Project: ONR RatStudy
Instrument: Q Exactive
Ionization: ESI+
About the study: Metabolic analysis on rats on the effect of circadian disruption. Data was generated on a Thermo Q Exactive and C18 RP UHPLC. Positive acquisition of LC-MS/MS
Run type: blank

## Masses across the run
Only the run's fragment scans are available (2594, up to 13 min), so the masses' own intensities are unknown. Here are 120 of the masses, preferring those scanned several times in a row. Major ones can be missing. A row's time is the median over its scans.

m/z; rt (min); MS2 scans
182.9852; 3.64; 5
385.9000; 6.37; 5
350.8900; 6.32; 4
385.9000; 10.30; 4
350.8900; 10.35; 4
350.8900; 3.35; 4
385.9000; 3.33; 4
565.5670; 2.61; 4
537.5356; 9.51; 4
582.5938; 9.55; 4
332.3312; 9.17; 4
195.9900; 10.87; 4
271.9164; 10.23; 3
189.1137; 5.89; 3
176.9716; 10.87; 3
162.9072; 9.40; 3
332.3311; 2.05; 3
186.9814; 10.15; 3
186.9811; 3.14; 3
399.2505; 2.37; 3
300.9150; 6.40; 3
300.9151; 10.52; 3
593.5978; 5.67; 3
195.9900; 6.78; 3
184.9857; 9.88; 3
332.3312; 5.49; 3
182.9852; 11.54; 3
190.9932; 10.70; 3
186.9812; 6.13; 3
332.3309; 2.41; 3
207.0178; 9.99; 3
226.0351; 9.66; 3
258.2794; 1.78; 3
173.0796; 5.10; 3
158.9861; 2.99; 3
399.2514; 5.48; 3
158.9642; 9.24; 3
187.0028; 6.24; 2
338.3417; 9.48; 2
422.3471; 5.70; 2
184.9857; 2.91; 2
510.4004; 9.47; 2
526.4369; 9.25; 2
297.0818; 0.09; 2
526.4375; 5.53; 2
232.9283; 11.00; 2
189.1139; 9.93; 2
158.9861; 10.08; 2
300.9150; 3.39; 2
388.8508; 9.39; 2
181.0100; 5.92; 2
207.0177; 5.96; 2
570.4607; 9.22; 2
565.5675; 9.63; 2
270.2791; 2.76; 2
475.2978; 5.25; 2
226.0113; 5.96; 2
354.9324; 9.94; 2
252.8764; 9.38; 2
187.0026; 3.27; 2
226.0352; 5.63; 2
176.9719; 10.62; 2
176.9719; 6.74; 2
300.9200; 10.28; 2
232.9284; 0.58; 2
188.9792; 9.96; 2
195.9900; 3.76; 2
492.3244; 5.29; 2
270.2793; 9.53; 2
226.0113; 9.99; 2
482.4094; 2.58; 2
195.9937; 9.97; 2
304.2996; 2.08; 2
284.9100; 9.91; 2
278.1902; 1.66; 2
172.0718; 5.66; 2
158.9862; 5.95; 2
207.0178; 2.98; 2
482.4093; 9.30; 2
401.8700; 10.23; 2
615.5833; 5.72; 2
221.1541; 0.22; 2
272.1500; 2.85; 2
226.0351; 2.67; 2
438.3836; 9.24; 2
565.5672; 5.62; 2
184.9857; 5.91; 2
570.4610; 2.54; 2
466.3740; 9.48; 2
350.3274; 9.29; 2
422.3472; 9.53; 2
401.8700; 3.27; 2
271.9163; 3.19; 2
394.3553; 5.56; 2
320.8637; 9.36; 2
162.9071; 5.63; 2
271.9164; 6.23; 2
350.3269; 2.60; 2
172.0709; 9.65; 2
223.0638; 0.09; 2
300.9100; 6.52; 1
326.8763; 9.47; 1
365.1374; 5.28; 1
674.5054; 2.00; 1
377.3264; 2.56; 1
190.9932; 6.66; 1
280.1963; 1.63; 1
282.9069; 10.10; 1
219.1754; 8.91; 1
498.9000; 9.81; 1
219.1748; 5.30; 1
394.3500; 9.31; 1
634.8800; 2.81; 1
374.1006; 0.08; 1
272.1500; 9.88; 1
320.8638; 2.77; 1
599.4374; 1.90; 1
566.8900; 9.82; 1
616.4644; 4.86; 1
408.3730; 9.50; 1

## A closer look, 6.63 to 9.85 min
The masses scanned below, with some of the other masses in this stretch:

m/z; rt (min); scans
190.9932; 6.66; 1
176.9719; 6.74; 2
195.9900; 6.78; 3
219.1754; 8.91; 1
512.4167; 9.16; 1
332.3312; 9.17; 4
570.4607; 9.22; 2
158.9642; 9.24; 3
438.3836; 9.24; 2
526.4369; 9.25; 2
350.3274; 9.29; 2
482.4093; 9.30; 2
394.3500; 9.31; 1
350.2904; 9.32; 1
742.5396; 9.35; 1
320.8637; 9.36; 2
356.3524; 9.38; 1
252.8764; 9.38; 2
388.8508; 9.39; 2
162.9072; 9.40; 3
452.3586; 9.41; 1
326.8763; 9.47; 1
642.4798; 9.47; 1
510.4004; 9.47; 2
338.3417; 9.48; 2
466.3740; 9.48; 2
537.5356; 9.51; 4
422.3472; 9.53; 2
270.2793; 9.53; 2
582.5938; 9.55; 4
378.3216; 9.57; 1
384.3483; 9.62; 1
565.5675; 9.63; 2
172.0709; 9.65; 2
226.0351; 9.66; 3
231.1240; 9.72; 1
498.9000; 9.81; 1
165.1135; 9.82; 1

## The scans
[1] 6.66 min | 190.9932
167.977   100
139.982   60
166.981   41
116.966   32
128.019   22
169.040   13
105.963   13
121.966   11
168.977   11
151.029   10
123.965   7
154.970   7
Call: Reads as inorganic or metal-containing ion. Confidence 0.80.

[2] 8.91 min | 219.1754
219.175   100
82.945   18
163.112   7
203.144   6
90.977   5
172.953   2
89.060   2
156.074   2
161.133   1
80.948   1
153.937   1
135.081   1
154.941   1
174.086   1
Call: Composition C15H23O+; not identified further.

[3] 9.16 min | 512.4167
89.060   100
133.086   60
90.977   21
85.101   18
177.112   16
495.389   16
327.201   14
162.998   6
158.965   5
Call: Likely formula C26H54O8 ([M+NH4]+, ion C26H58NO8+). Confidence 0.96. Likely class: Organooxygen compounds.
Fragment ions: 85.101: C6H13+; 89.060: C4H9O2+; 133.086: C6H13O3+; 177.112: C8H17O4+; 327.201: C14H31O8+; 495.389: C26H55O8+ (loss of NH3)

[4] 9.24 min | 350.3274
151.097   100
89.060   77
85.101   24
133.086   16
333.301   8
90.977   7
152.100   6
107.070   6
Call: Likely formula C19H40O4 ([M+NH4]+, ion C19H44NO4+). Confidence 0.96. Likely class: Organooxygen compounds.
Fragment ions: 85.101: C6H13+; 107.070: C4H11O3+; 151.097: C6H15O4+; 333.301: C19H41O4+ (loss of NH3)

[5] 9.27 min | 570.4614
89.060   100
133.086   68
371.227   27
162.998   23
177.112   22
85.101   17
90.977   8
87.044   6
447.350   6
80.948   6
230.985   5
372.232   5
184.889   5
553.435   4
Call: Likely formula C29H60O9 ([M+NH4]+, ion C29H64NO9+). Confidence 0.92. Likely class: Organooxygen compounds.
Fragment ions: 85.101: C6H13+; 87.044: C4H7O2+; 89.060: C4H9O2+; 133.086: C6H13O3+; 177.112: C8H17O4+; 371.227: C16H35O9+
Ranked candidates for C29H60O9 [M+NH4]+: CCCCCCCCCCCC(C)OCCOCCOCCOCCOCCOCCOCCOCCO: 26%; CCCCCCCCCCCCCOCCOCCOCCOCCOCCOCCOCCOCCO: 14%; CCCCCCCCCCC(CC)OCCOCCOCCOCCOCCOCCOCCOCCO (in silico): 4%; CCCCCCC(CCCCCC)OCCOCCOCCOCCOCCOCCOCCOCCO (in silico): 3%; other: 53%

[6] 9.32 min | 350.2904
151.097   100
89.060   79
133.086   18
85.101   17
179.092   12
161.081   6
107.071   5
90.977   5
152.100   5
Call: Likely formula C18H36O5 ([M+NH4]+, ion C18H40NO5+). Confidence 0.98.
Fragment ions: 85.101: C6H13+; 107.071: C4H11O3+; 151.097: C6H15O4+; 161.081: C7H13O4+; 179.092: C7H15O5+
Ranked candidates for C18H36O5 [M+NH4]+: CCCCCCCCCCCOCCOCCOCCOC=O (in silico): 15%; other: 85%

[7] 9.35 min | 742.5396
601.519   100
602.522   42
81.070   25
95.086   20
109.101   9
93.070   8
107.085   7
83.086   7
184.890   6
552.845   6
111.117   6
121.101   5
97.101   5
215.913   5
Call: Fragments are those of a phosphatidylethanolamine. Mass fits PE 36:3, C41H76NO8P, as [M+H]+.
Fragment ions: 81.070: C6H9+; 83.086: C6H11+; 93.070: C7H9+; 95.086: C7H11+; 97.101: C7H13+; 107.085: C8H11+; 109.101: C8H13+; 111.117: C8H15+; 121.101: C9H13+; 601.519: C39H69O4+

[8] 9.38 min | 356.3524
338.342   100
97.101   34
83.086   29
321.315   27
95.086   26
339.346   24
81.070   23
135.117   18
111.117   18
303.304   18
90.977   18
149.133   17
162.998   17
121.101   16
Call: Likely formula C22H45NO2 ([M+H]+, ion C22H46NO2+). Confidence 0.86.
Fragment ions: 81.070: C6H9+; 83.086: C6H11+; 95.086: C7H11+; 97.101: C7H13+; 111.117: C8H15+; 121.101: C9H13+; 135.117: C10H15+; 149.133: C11H17+; 303.304: C22H39+ (loss of 2 H2O + NH3); 321.315: C22H41O+ (loss of H2O + NH3); 338.342: C22H44NO+ (loss of H2O)

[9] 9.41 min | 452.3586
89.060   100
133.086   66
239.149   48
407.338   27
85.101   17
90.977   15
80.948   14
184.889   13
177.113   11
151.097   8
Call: Likely formula C23H46O7 ([M+NH4]+, ion C23H50NO7+). Confidence 0.92. Likely class: Carboxylic acids and derivatives.
Fragment ions: 85.101: C6H13+; 89.060: C4H9O2+; 133.086: C6H13O3+; 151.097: C6H15O4+; 177.113: C8H17O4+; 239.149: C10H23O6+; 407.338: C22H47O6+ (loss of CH3NO)
Ranked candidates for C23H46O7 [M+NH4]+: C=CCCCCCCCCCOCCOCCOCCOCCOCCOCCO: 8%; CCCCCCCCCCCCOCCOCCOCCOCCOCCOC=O (in silico): 8%; other: 84%

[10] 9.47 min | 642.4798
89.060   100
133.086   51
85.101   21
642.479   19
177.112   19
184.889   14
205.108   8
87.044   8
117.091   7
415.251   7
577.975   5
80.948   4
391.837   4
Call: Likely formula C32H64O11 ([M+NH4]+, ion C32H68NO11+). Confidence 0.95. Likely class: Carboxylic acids and derivatives.
Fragment ions: 85.101: C6H13+; 87.044: C4H7O2+; 89.060: C4H9O2+; 117.091: C6H13O2+; 133.086: C6H13O3+; 177.112: C8H17O4+; 205.108: C9H17O5+; 642.479: C32H68NO11+ (precursor)

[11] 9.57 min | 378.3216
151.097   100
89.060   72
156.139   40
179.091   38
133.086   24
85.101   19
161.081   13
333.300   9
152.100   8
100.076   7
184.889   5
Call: Composition C20H44NO5+; not identified further. Confidence 0.99.
Fragment ions: 85.101: C6H13+; 151.097: C6H15O4+; 156.139: C9H18NO+; 161.081: C7H13O4+; 179.091: C7H15O5+; 333.300: C19H41O4+ (loss of CH3NO)

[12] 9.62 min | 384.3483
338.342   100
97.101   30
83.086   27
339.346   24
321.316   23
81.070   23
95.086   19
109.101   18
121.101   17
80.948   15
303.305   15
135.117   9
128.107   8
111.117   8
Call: Likely formula C23H45NO3 ([M+H]+, ion C23H46NO3+). Confidence 0.96.
Fragment ions: 81.070: C6H9+; 83.086: C6H11+; 95.086: C7H11+; 97.101: C7H13+; 109.101: C8H13+; 111.117: C8H15+; 121.101: C9H13+; 128.107: C7H14NO+; 135.117: C10H15+; 303.305: C22H39+; 321.316: C22H41O+ (loss of CH5NO2); 338.342: C22H44NO+ (loss of CH2O2)
Ranked candidates for C23H45NO3 [M+H]+: 23-amino-23-oxotricosanoic acid, NC(=O)CCCCCCCCCCCCCCCCCCCCCC(=O)O: 9%; 2-amino-8-oxotricosanoic acid, CCCCCCCCCCCCCCCC(=O)CCCCCC(N)C(=O)O: 5%; other: 86%

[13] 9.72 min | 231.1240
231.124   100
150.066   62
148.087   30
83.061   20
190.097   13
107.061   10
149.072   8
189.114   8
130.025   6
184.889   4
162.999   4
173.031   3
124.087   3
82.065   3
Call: Tentative composition C12H15N4O+. Confidence 0.64.
Fragment ions: 82.065: C5H8N+; 83.061: C4H7N2+; 107.061: C6H7N2+; 124.087: C6H10N3+; 148.087: C8H10N3+ (loss of C4H5NO); 149.072: C8H9N2O+ (loss of C4H6N2); 150.066: C7H8N3O+ (loss of C5H7N); 189.114: C10H13N4+ (loss of C2H2O); 190.097: C10H12N3O+ (loss of C2H3N); 231.124: C12H15N4O+ (precursor)

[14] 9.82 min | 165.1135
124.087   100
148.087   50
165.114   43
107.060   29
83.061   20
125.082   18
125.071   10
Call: Composition C8H13N4+; not identified further. Confidence 1.00.
Fragment ions: 83.061: C4H7N2+ (loss of C4H6N2); 107.060: C6H7N2+ (loss of C2H6N2); 124.087: C6H10N3+ (loss of C2H3N); 125.082: C5H9N4+ (loss of C3H4); 148.087: C8H10N3+ (loss of NH3); 165.114: C8H13N4+ (precursor)

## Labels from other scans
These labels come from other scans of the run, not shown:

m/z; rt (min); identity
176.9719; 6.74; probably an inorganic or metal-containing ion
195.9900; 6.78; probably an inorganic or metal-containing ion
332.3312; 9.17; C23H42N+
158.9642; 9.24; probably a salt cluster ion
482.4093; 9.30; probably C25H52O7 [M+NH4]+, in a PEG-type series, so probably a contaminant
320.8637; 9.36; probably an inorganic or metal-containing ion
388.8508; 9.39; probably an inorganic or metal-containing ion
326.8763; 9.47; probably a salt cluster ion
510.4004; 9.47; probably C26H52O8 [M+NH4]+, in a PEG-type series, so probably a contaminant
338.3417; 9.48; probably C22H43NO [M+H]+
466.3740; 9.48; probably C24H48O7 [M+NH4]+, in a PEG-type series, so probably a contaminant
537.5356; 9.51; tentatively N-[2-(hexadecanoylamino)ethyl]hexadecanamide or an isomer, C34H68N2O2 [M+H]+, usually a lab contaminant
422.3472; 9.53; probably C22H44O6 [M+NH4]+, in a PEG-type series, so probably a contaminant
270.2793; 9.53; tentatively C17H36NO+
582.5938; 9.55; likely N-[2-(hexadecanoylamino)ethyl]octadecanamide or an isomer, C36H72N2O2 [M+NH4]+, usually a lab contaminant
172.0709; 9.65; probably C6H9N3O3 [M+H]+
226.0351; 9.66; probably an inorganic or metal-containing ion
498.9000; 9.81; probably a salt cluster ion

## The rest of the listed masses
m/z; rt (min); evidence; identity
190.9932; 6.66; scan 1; probably an inorganic or metal-containing ion
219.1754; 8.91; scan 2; probably C15H23O+
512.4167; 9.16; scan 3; probably C26H54O8 [M+NH4]+, in a PEG-type series, so probably a contaminant
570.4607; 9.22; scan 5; probably C29H60O9 [M+NH4]+, in a PEG-type series, so probably a contaminant
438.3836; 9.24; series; probably an ethoxylated polymer, in a series with steps of C2H4O
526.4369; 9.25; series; probably an ethoxylated polymer, in a series with steps of C2H4O
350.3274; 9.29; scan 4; probably C19H40O4 [M+NH4]+, in a PEG-type series, so probably a contaminant
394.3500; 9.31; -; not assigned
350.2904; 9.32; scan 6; probably C18H36O5 [M+NH4]+
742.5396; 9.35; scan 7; PE 36:3, C41H76NO8P [M+H]+
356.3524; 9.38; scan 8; probably C22H45NO2 [M+H]+
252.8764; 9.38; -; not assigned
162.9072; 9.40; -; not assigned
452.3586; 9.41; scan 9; probably C23H46O7 [M+NH4]+
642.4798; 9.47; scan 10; probably C32H64O11 [M+NH4]+, in a PEG-type series, so probably a contaminant
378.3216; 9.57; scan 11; C20H44NO5+, in a PEG-type series, so probably a contaminant
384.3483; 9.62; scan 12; probably C23H45NO3 [M+H]+
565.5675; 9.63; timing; probably [M+H]+ of the molecule that gives 582.5938 (likely N-[2-(hexadecanoylamino)ethyl]octadecanamide or an isomer), usually a lab contaminant
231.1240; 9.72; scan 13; tentatively C12H15N4O+
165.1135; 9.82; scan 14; C8H13N4+

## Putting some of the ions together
- At 9.55 min, 2 masses probably come from one molecule, likely N-[2-(hexadecanoylamino)ethyl]octadecanamide or an isomer (C36H72N2O2), usually a lab contaminant: 582.5938 [M+NH4]+ and 565.5675 [M+H]+.